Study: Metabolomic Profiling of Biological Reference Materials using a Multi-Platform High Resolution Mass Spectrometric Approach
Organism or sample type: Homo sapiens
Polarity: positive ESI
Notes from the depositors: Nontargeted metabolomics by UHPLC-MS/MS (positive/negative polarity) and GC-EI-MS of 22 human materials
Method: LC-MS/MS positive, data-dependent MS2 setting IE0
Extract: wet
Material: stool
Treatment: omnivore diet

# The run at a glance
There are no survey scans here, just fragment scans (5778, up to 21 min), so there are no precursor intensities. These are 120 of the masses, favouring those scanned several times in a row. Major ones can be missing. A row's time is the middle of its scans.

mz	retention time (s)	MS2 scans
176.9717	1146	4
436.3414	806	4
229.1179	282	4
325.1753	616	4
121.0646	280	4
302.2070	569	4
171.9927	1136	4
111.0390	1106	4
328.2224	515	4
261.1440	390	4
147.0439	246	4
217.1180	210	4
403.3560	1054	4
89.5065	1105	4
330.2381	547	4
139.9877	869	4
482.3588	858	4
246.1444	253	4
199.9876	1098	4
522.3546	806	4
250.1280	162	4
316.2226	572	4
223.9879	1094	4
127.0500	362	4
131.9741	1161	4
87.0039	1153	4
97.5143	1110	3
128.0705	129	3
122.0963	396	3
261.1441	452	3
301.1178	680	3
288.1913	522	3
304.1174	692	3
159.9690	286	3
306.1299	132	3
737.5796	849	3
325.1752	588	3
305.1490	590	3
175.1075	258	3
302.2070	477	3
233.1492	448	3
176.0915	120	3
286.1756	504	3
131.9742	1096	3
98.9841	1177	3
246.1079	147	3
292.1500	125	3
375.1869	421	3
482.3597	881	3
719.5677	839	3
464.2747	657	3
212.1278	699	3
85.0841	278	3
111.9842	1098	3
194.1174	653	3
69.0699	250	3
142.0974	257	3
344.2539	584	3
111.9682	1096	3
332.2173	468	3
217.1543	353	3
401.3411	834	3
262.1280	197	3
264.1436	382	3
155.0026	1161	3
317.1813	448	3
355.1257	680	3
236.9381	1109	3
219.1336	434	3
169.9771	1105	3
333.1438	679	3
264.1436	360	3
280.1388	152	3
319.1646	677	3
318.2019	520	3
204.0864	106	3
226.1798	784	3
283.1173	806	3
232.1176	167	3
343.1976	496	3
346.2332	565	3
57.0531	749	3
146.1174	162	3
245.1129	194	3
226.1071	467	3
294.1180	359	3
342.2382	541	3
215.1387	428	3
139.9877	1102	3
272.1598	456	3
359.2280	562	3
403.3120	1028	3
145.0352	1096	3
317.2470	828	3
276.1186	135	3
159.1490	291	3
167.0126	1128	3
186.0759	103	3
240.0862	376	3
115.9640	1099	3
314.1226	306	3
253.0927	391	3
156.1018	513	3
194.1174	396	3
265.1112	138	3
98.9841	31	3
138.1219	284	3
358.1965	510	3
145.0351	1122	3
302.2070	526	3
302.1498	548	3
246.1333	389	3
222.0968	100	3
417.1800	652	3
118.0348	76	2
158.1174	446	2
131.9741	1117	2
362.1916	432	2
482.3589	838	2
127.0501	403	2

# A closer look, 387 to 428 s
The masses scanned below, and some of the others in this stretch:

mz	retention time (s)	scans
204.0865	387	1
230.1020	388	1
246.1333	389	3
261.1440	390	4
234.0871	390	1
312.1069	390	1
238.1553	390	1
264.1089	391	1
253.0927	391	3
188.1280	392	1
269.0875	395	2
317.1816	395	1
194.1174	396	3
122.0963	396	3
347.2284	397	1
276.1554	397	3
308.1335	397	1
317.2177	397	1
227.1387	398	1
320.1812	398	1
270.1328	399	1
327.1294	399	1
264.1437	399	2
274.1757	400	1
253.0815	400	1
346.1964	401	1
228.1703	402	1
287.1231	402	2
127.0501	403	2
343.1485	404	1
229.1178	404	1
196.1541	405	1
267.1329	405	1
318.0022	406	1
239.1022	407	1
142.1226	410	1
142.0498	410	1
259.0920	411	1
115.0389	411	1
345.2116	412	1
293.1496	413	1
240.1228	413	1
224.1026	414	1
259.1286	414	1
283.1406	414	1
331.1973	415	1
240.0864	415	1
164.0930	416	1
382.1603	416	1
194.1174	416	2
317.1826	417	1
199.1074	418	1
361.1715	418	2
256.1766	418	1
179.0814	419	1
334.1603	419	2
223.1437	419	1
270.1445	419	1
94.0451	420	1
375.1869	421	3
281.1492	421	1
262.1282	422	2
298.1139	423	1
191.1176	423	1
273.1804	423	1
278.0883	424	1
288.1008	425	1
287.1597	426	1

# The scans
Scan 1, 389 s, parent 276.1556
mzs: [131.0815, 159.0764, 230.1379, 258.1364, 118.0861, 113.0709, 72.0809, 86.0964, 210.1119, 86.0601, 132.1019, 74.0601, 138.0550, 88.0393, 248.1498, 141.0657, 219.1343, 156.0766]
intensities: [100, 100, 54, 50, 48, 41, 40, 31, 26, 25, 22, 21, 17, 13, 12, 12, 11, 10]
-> Ion C11H22N3O5+, likely [M+H]+ of C11H21N3O5; structure open. (p = 0.95).
Assigned peaks: 219.1343 = C9H19N2O4+ (C2H3NO lost); 159.0764 = C6H11N2O3+; 156.0766 = C6H10N3O2+; 141.0657 = C6H9N2O2+; 138.0550 = C7H8NO2+; 132.1019 = C6H14NO2+; 131.0815 = C5H11N2O2+; 118.0861 = C5H12NO2+; 113.0709 = C5H9N2O+; 88.0393 = C3H6NO2+; 86.0964 = C5H12N+; 86.0601 = C4H8NO+; 74.0601 = C3H8NO+; 72.0809 = C4H10N+

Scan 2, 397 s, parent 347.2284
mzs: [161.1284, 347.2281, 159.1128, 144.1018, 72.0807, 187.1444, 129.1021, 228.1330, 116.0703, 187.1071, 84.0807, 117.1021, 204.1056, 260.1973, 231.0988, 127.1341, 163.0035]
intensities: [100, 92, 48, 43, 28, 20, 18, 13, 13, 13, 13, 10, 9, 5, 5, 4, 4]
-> Ion C15H31N4O5+, likely [M+H]+ of C15H30N4O5; structure open. (p = 0.94).
Assigned peaks: 347.2281 = C15H31N4O5+ precursor; 260.1973 = C12H26N3O3+ (C3H5NO2 lost); 187.1444 = C9H19N2O2+; 187.1071 = C8H15N2O3+; 161.1284 = C7H17N2O2+; 159.1128 = C7H15N2O2+; 144.1018 = C7H14NO2+; 129.1021 = C6H13N2O+; 117.1021 = C5H13N2O+; 116.0703 = C5H10NO2+; 84.0807 = C5H10N+; 72.0807 = C4H10N+

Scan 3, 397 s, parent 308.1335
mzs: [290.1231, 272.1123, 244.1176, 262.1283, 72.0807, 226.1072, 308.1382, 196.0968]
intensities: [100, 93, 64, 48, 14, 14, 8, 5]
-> Ion C12H22NO8+, likely [M+H]+ of C12H21NO8; structure open. (p = 0.94). Likely class: Carboxylic acids and derivatives.
Candidates for C12H21NO8 [M+H]+, with the chance of each: 0.10 CC(C)CC(NC(=O)C1OC(O)C(O)C(O)C1O)C(=O)O (in silico); 0.90 something else
Assigned peaks: 290.1231 = C12H20NO7+ (H2O lost); 272.1123 = C12H18NO6+ (2 H2O lost); 262.1283 = C11H20NO6+ (CH2O2 lost); 244.1176 = C11H18NO5+ (CH2O2 + H2O lost); 226.1072 = C11H16NO4+; 196.0968 = C10H14NO3+; 72.0807 = C4H10N+

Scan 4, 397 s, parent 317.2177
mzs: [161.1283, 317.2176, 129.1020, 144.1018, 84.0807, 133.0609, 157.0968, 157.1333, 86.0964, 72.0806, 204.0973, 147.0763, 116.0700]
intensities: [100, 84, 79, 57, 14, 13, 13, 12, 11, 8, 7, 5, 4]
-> Ion C14H29N4O4+, likely [M+H]+ of C14H28N4O4; structure open. (p = 0.94).
Assigned peaks: 317.2176 = C14H29N4O4+ precursor; 204.0973 = C7H14N3O4+; 161.1283 = C7H17N2O2+; 157.1333 = C8H17N2O+; 157.0968 = C7H13N2O2+; 147.0763 = C5H11N2O3+; 144.1018 = C7H14NO2+; 133.0609 = C4H9N2O3+; 129.1020 = C6H13N2O+; 116.0700 = C5H10NO2+; 86.0964 = C5H12N+; 84.0807 = C5H10N+; 72.0806 = C4H10N+

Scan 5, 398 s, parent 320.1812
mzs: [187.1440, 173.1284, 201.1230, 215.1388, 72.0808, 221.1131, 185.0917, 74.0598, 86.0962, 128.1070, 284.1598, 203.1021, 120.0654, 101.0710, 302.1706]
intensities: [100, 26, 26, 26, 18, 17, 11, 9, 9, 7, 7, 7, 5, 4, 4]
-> Ion C13H26N3O6+, likely [M+H]+ of C13H25N3O6; structure open. (p = 0.96). Likely class: Polypeptides.
Candidates for C13H25N3O6 [M+H]+, with the chance of each: 0.06 Thr-Leu-Ser, CC(C)CC(NC(=O)C(N)C(C)O)C(=O)NC(CO)C(=O)O; 0.04 Ser-Leu-Thr, CC(C)CC(NC(=O)C(N)CO)C(=O)NC(C(=O)O)C(C)O; 0.90 something else
Assigned peaks: 302.1706 = C13H24N3O5+ (H2O lost); 284.1598 = C13H22N3O4+ (2 H2O lost); 221.1131 = C8H17N2O5+ (C5H9NO lost); 215.1388 = C10H19N2O3+; 203.1021 = C8H15N2O4+; 201.1230 = C9H17N2O3+; 187.1440 = C9H19N2O2+; 185.0917 = C8H13N2O3+; 173.1284 = C8H17N2O2+; 128.1070 = C7H14NO+; 120.0654 = C4H10NO3+; 101.0710 = C4H9N2O+; 86.0962 = C5H12N+; 74.0598 = C3H8NO+; 72.0808 = C4H10N+

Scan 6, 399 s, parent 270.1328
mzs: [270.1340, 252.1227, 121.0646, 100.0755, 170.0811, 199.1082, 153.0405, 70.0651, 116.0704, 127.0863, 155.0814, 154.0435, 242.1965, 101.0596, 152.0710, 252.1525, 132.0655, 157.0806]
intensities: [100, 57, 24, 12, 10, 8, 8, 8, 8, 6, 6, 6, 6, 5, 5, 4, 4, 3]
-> Losses from the precursor: H2O to 252.1227. Formula candidates: C13H20NO5+ 0.93. Top candidate: [M+H]+ of C13H19NO5. Assuming C13H20NO5+: fragments: 252.1227 C13H18NO4+, 170.0811 C8H12NO3+, 152.0710 C8H10NO2+, 132.0655 C5H10NO3+, 121.0646 C8H9O+, 116.0704 C5H10NO2+, 101.0596 C5H9O2+, 100.0755 C5H10NO+, 70.0651 C4H8N+.

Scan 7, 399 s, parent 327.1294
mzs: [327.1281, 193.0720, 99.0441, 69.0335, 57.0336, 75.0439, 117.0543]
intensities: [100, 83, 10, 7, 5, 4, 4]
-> [M+H]+ of C13H18N4O6; best candidate, uncertain: 6,7-Dimethyl-8-ribityllumazine, Cc1nc2c(=O)nc(O)nc-2n(CC(O)C(O)C(O)CO)c1C. (p = 0.60). Likely class: Pteridines and derivatives.
Candidates for C13H18N4O6 [M+H]+, with the chance of each: 0.60 6,7-Dimethyl-8-ribityllumazine, Cc1nc2c(=O)nc(O)nc-2n(CC(O)C(O)C(O)CO)c1C; 0.06 C=c1nc2c(c(=O)[nH]1)=NC(CO)=CN2CC(O)C(O)C(O)CO; 0.04 CC1=Nc2c(nc(O)[nH]c2=O)N2CC(C(O)C(O)CO)OC12C; 0.30 something else
Assigned peaks: 327.1281 = C13H19N4O6+ precursor; 193.0720 = C8H9N4O2+; 117.0543 = C5H9O3+; 99.0441 = C5H7O2+; 75.0439 = C3H7O2+; 69.0335 = C4H5O+; 57.0336 = C3H5O+

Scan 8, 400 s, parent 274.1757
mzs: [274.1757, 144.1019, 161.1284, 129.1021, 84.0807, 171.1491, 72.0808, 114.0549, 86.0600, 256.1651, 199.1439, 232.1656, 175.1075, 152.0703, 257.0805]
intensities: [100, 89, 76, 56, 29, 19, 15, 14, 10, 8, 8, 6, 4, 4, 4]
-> Ion C12H24N3O4+, likely [M+H]+ of C12H23N3O4; structure open. (p = 0.95). Likely class: Carboxylic acids and derivatives.
Assigned peaks: 274.1757 = C12H24N3O4+ precursor; 256.1651 = C12H22N3O3+ (H2O lost); 232.1656 = C10H22N3O3+ (C2H2O lost); 199.1439 = C10H19N2O2+ (C2H5NO2 lost); 175.1075 = C7H15N2O3+ (C5H9NO lost); 171.1491 = C9H19N2O+; 161.1284 = C7H17N2O2+; 144.1019 = C7H14NO2+; 129.1021 = C6H13N2O+; 114.0549 = C5H8NO2+; 86.0600 = C4H8NO+; 84.0807 = C5H10N+; 72.0808 = C4H10N+

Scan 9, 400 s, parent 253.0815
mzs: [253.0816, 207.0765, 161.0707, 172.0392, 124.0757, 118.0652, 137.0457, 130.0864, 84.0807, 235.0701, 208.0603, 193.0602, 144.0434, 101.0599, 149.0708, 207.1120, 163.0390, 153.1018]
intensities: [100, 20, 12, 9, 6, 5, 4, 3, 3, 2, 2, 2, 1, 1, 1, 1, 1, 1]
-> Ion C11H13N2O5+, likely [M+H]+ of C11H12N2O5; structure open. (p = 0.80).
Candidates for C11H12N2O5 [M+H]+, with the chance of each: 0.10 2-[(2-aminobenzoyl)amino]butanedioic acid, Nc1ccccc1C(=O)NC(CC(=O)O)C(=O)O; 0.90 something else
Assigned peaks: 253.0816 = C11H13N2O5+ precursor; 208.0603 = C10H10NO4+ (CH3NO lost); 207.0765 = C10H11N2O3+ (CH2O2 lost); 193.0602 = C9H9N2O3+ (C2H4O2 lost); 172.0392 = C10H6NO2+; 163.0390 = C9H7O3+ (C2H6N2O2 lost); 161.0707 = C9H9N2O+ (C2H4O4 lost); 153.1018 = C8H13N2O+ (C3O4 lost); 149.0708 = C8H9N2O+; 144.0434 = C9H6NO+; 124.0757 = C7H10NO+; 118.0652 = C8H8N+; 101.0599 = C5H9O2+; 84.0807 = C5H10N+

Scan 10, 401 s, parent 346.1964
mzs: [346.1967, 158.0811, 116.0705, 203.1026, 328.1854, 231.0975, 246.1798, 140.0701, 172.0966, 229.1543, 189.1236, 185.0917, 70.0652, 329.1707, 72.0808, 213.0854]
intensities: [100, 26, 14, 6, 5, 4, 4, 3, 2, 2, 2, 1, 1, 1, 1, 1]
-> Ion C15H28N3O6+, likely [M+H]+ of C15H27N3O6; structure open. (p = 0.86). Likely class: Carboxylic acids and derivatives.
Candidates for C15H27N3O6 [M+H]+, with the chance of each: 0.13 O=C(O)CCC(=O)NCCCCNCCCNC(=O)CCC(=O)O (in silico); 0.87 something else
Assigned peaks: 346.1967 = C15H28N3O6+ precursor; 329.1707 = C15H25N2O6+ (NH3 lost); 328.1854 = C15H26N3O5+ (H2O lost); 231.0975 = C9H15N2O5+; 229.1543 = C11H21N2O3+; 203.1026 = C8H15N2O4+; 189.1236 = C8H17N2O3+; 185.0917 = C8H13N2O3+; 172.0966 = C8H14NO3+; 158.0811 = C7H12NO3+; 140.0701 = C7H10NO2+; 116.0705 = C5H10NO2+; 72.0808 = C4H10N+; 70.0652 = C4H8N+

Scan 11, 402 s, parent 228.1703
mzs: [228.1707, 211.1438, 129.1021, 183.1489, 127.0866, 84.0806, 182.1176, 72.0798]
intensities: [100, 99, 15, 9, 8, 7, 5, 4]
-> Ion C11H22N3O2+, likely [M+H]+ of C11H21N3O2; structure open. (p = 0.90).
Candidates for C11H21N3O2 [M+H]+, with the chance of each: 0.18 3-(4-aminobutyl)-6-propan-2-ylpiperazine-2,5-dione, CC(C)C1NC(=O)C(CCCCN)NC1=O (in silico); 0.82 something else
Assigned peaks: 228.1707 = C11H22N3O2+ precursor; 211.1438 = C11H19N2O2+ (NH3 lost); 183.1489 = C10H19N2O+ (CH3NO lost); 182.1176 = C10H16NO2+ (CH6N2 lost); 129.1021 = C6H13N2O+ (C5H9NO lost); 127.0866 = C6H11N2O+; 84.0806 = C5H10N+; 72.0798 = C4H10N+

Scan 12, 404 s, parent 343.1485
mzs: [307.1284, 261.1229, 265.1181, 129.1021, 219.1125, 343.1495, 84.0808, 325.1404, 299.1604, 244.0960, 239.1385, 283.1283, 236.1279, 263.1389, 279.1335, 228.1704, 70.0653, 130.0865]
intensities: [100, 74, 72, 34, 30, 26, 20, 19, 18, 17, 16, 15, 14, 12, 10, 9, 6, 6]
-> Ion C15H23N2O7+, likely [M+H]+ of C15H22N2O7; structure open. (p = 0.88). Likely class: Carboxylic acids and derivatives.
Assigned peaks: 343.1495 = C15H23N2O7+ precursor; 307.1284 = C15H19N2O5+ (2 H2O lost); 299.1604 = C14H23N2O5+ (CO2 lost); 283.1283 = C13H19N2O5+ (C2H4O2 lost); 279.1335 = C14H19N2O4+ (CH2O2 + H2O lost); 265.1181 = C13H17N2O4+ (C2H6O3 lost); 263.1389 = C14H19N2O3+ (CH4O4 lost); 261.1229 = C14H17N2O3+; 244.0960 = C14H14NO3+; 239.1385 = C12H19N2O3+; 236.1279 = C13H18NO3+; 219.1125 = C12H15N2O2+; 130.0865 = C6H12NO2+; 129.1021 = C6H13N2O+; 84.0808 = C5H10N+; 70.0653 = C4H8N+

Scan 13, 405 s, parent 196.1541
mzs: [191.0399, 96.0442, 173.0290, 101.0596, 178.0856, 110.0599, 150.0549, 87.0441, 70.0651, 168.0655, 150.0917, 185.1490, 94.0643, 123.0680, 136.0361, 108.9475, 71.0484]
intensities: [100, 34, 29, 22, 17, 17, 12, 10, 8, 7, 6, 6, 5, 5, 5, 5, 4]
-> No confident match or formula.

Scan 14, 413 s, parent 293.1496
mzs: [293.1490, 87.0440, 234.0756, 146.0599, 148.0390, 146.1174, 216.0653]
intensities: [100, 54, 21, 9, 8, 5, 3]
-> Ion C15H21N2O4+, likely [M]+ of C15H21N2O4; structure open. (p = 0.87).
Candidates for C15H21N2O4 [M]+, with the chance of each: 0.23 C[N+](C)(C)CCOC(=O)CC1(O)C(=O)Nc2ccccc21 (in silico); 0.77 something else
Assigned peaks: 293.1490 = C15H21N2O4+ precursor; 234.0756 = C12H12NO4+ (C3H9N lost); 216.0653 = C12H10NO3+; 148.0390 = C8H6NO2+; 146.1174 = C7H16NO2+; 146.0599 = C9H8NO+; 87.0440 = C4H7O2+

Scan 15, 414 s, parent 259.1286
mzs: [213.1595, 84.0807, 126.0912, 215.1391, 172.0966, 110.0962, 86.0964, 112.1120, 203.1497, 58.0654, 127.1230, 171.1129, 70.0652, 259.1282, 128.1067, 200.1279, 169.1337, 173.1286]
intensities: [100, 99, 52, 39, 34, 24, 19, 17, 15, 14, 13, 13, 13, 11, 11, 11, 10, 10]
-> Ion C11H19N2O5+, likely [M+H]+ of C11H18N2O5; structure open. (p = 0.90). Likely class: Carboxylic acids and derivatives.
Assigned peaks: 259.1282 = C11H19N2O5+ precursor; 215.1391 = C10H19N2O3+ (CO2 lost); 200.1279 = C10H18NO3+ (CHNO2 lost); 173.1286 = C8H17N2O2+ (C3H2O3 lost); 172.0966 = C8H14NO3+ (C3H5NO2 lost); 171.1129 = C8H15N2O2+ (C3H4O3 lost); 169.1337 = C9H17N2O+ (C2H2O4 lost); 128.1067 = C7H14NO+; 127.1230 = C7H15N2+; 126.0912 = C7H12NO+; 112.1120 = C7H14N+; 110.0962 = C7H12N+; 86.0964 = C5H12N+; 84.0807 = C5H10N+; 70.0652 = C4H8N+; 58.0654 = C3H8N+

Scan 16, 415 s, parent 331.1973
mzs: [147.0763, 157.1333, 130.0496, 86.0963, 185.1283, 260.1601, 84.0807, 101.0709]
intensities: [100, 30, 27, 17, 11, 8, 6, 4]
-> Ion C14H27N4O5+, likely [M+H]+ of C14H26N4O5; structure open. (p = 0.97). Likely class: Polypeptides.
Candidates for C14H26N4O5 [M+H]+, with the chance of each: 0.25 Ala-Leu-Gln, CC(C)CC(NC(=O)C(C)N)C(=O)NC(CCC(N)=O)C(=O)O; 0.11 Ala-Ile-Gln, CCC(C)C(NC(=O)C(C)N)C(=O)NC(CCC(N)=O)C(=O)O; 0.64 something else
Assigned peaks: 260.1601 = C11H22N3O4+ (C3H5NO lost); 185.1283 = C9H17N2O2+; 157.1333 = C8H17N2O+; 147.0763 = C5H11N2O3+; 130.0496 = C5H8NO3+; 101.0709 = C4H9N2O+; 86.0963 = C5H12N+; 84.0807 = C5H10N+

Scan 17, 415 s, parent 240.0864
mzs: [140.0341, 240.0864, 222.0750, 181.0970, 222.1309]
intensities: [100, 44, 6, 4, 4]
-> Ion C11H14NO5+, likely [M+H]+ of C11H13NO5; structure open. (p = 0.94). Likely class: Pyridines and derivatives.
Assigned peaks: 240.0864 = C11H14NO5+ precursor; 222.0750 = C11H12NO4+ (H2O lost); 140.0341 = C6H6NO3+

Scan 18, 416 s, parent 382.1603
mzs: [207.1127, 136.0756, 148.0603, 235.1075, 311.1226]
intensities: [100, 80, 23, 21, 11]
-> [M+H]+ of C17H23N3O7; a weak lead is Tyr-Ala-Glu, CC(NC(=O)C(N)Cc1ccc(O)cc1)C(=O)NC(CCC(=O)O)C(=O)O or something close to it. (p = 0.52).
Assigned peaks: 311.1226 = C14H19N2O6+ (C3H5NO lost); 235.1075 = C12H15N2O3+; 207.1127 = C11H15N2O2+; 148.0603 = C5H10NO4+; 136.0756 = C8H10NO+

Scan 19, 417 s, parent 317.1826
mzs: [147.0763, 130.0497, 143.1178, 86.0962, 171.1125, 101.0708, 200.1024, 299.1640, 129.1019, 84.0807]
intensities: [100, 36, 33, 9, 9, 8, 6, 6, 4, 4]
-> Ion C13H25N4O5+, likely [M+H]+ of C13H24N4O5; structure open. (p = 0.97).
Candidates for C13H24N4O5 [M+H]+, with the chance of each: 0.08 Gly-Leu-Gln, CC(C)CC(NC(=O)CN)C(=O)NC(CCC(N)=O)C(=O)O; 0.08 Gly-Ile-Gln, CCC(C)C(NC(=O)CN)C(=O)NC(CCC(N)=O)C(=O)O; 0.84 something else
Assigned peaks: 200.1024 = C8H14N3O3+; 171.1125 = C8H15N2O2+; 147.0763 = C5H11N2O3+; 143.1178 = C7H15N2O+; 130.0497 = C5H8NO3+; 129.1019 = C6H13N2O+; 101.0708 = C4H9N2O+; 86.0962 = C5H12N+; 84.0807 = C5H10N+

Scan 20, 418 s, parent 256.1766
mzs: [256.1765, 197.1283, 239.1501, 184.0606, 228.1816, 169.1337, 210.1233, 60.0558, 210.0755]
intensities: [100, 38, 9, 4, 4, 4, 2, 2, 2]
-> Ion C11H22N5O2+, likely [M+H]+ of C11H21N5O2; structure open. (p = 0.89). Likely class: Carboxylic acids and derivatives.
Assigned peaks: 256.1765 = C11H22N5O2+ precursor; 239.1501 = C11H19N4O2+ (NH3 lost); 228.1816 = C10H22N5O+ (CO lost); 210.1233 = C10H16N3O2+ (CH6N2 lost); 197.1283 = C10H17N2O2+ (CH5N3 lost); 169.1337 = C9H17N2O+ (C2H5N3O lost)

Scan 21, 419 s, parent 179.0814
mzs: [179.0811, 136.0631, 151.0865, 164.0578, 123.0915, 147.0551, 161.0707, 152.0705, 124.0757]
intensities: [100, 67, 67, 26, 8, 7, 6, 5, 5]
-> Ion formula C9H11N2O2+; adduct and structure open. (p = 0.99).
Assigned peaks: 179.0811 = C9H11N2O2+ precursor; 164.0578 = C8H8N2O2+•; 161.0707 = C9H9N2O+ (H2O lost); 152.0705 = C8H10NO2+ (HCN lost); 151.0865 = C8H11N2O+ (CO lost); 147.0551 = C8H7N2O+ (CH4O lost); 136.0631 = C7H8N2O+•; 124.0757 = C7H10NO+ (C2HNO lost); 123.0915 = C7H11N2+ (C2O2 lost)

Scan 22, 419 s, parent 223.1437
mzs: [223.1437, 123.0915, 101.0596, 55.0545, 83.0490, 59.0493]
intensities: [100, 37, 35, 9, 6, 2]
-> Ion formula probably C12H19N2O2+. (p = 0.84).
Assigned peaks: 223.1437 = C12H19N2O2+ precursor; 123.0915 = C7H11N2+; 101.0596 = C5H9O2+; 83.0490 = C5H7O+; 59.0493 = C3H7O+; 55.0545 = C4H7+

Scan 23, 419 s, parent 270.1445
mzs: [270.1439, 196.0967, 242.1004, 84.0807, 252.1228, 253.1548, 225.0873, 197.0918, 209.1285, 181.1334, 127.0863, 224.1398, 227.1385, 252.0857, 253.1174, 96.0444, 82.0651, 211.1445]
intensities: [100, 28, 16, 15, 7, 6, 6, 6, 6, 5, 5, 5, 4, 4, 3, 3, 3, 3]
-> Ion formula C12H20N3O4+; adduct and structure open. (p = 0.95).
Assigned peaks: 270.1439 = C12H20N3O4+ precursor; 253.1174 = C12H17N2O4+ (NH3 lost); 227.1385 = C11H19N2O3+ (HNCO lost); 225.0873 = C10H13N2O4+ (C2H7N lost); 224.1398 = C11H18N3O2+ (CH2O2 lost); 211.1445 = C11H19N2O2+ (CHNO2 lost); 209.1285 = C11H17N2O2+ (CH3NO2 lost); 197.0918 = C9H13N2O3+ (C3H7NO lost); 196.0967 = C10H14NO3+ (C2H6N2O lost); 181.1334 = C10H17N2O+ (C2H3NO3 lost); 127.0863 = C6H11N2O+; 96.0444 = C5H6NO+; 84.0807 = C5H10N+; 82.0651 = C5H8N+

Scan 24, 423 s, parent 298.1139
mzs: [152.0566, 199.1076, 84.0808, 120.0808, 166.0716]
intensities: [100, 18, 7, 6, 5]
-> Ion formula C11H16N5O5+; adduct and structure open. (p = 1.00).
Assigned peaks: 199.1076 = C9H15N2O3+ (C2HN3O2 lost); 166.0716 = C6H8N5O+; 152.0566 = C5H6N5O+; 120.0808 = C8H10N+; 84.0808 = C5H10N+

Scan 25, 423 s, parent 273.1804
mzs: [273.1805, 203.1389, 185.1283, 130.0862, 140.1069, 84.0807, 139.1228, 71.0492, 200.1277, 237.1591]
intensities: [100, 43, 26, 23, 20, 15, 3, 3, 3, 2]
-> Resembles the [M+H]+ spectrum of Lys-C4:0 (CCCC(=O)NC(CCCCN)C(=O)O, m/z 217.1547); the precursor differs by +C3H4O. 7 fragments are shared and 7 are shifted. That gives C13H24N2O4 ([M+H]+). The link is tentative.
Assigned peaks: 273.1805 = C13H25N2O4+ precursor; 237.1591 = C13H21N2O2+ (2 H2O lost); 203.1389 = C9H19N2O3+ (C4H6O lost); 200.1277 = C10H18NO3+ (C3H7NO lost); 185.1283 = C9H17N2O2+ (C4H8O2 lost); 140.1069 = C8H14NO+; 130.0862 = C6H12NO2+; 84.0807 = C5H10N+; 71.0492 = C4H7O+

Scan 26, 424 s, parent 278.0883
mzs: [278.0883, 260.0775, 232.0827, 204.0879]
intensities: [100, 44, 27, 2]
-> Ion formula probably C11H12N5O4+. (p = 0.60).
Assigned peaks: 278.0883 = C11H12N5O4+ precursor; 260.0775 = C11H10N5O3+ (H2O lost); 232.0827 = C10H10N5O2+ (CH2O2 lost); 204.0879 = C9H10N5O+ (C2H2O3 lost)

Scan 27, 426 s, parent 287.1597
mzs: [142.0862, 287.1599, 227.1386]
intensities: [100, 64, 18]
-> Ion C13H23N2O5+, likely [M+H]+ of C13H22N2O5; structure open. (p = 0.99). Likely class: Carboxylic acids and derivatives.
Assigned peaks: 287.1599 = C13H23N2O5+ precursor; 227.1386 = C11H19N2O3+ (C2H4O2 lost); 142.0862 = C7H12NO2+

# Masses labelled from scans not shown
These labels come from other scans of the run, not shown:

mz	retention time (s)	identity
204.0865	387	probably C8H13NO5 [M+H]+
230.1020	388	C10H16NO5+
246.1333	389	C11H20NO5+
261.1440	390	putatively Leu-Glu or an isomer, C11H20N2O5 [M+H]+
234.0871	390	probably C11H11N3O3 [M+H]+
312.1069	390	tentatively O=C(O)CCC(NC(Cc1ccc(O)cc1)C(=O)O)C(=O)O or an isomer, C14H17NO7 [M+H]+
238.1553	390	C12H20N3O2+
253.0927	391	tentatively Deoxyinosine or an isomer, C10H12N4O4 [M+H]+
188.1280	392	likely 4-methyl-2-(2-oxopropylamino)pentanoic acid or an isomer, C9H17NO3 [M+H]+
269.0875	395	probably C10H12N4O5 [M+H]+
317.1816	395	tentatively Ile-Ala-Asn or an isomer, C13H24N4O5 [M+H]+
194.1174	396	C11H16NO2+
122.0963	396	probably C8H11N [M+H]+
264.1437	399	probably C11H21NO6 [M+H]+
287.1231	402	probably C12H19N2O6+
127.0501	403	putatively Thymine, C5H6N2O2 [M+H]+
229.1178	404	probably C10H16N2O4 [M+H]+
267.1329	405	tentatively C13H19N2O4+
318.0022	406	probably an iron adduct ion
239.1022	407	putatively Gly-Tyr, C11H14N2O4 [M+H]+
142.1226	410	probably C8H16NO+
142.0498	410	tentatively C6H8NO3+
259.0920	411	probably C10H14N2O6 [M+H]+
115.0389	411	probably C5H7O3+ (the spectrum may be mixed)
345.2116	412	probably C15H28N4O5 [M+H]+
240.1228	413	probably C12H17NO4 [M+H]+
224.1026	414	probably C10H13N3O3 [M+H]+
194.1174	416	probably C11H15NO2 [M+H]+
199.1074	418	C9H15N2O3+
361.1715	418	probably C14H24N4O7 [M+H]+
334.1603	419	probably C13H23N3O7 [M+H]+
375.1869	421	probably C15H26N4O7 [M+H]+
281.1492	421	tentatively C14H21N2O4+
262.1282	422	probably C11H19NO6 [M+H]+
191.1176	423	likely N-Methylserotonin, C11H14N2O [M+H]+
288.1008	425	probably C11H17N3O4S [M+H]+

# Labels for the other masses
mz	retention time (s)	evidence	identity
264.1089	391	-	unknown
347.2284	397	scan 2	probably C15H30N4O5 [M+H]+
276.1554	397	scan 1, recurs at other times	probably C11H21N3O5 [M+H]+ (perhaps background, or a peak's tail)
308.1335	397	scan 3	probably C12H21NO8 [M+H]+
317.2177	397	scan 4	probably C14H28N4O4 [M+H]+
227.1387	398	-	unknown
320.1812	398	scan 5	probably C13H25N3O6 [M+H]+
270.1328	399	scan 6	unknown
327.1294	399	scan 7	tentatively 6,7-Dimethyl-8-ribityllumazine, C13H18N4O6 [M+H]+
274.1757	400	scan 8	probably C12H23N3O4 [M+H]+
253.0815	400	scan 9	probably C11H12N2O5 [M+H]+
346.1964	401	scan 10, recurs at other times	probably C15H27N3O6 [M+H]+ (perhaps background, or a peak's tail)
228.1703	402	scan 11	probably C11H21N3O2 [M+H]+
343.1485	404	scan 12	probably C15H22N2O7 [M+H]+
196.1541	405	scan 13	unknown
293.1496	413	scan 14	probably C15H21N2O4 [M]+
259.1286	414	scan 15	probably C11H18N2O5 [M+H]+
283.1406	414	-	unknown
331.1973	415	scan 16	probably C14H26N4O5 [M+H]+
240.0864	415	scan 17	probably C11H13NO5 [M+H]+
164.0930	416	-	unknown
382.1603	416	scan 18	tentatively Tyr-Ala-Glu or an isomer, C17H23N3O7 [M+H]+
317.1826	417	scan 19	probably C13H24N4O5 [M+H]+
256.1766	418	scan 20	probably C11H21N5O2 [M+H]+
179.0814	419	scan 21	C9H11N2O2+
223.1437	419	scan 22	tentatively C12H19N2O2+
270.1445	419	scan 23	C12H20N3O4+
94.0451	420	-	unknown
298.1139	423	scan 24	C11H16N5O5+
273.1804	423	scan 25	probably C13H24N2O4 [M+H]+
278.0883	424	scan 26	tentatively C11H12N5O4+
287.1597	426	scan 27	probably C13H22N2O5 [M+H]+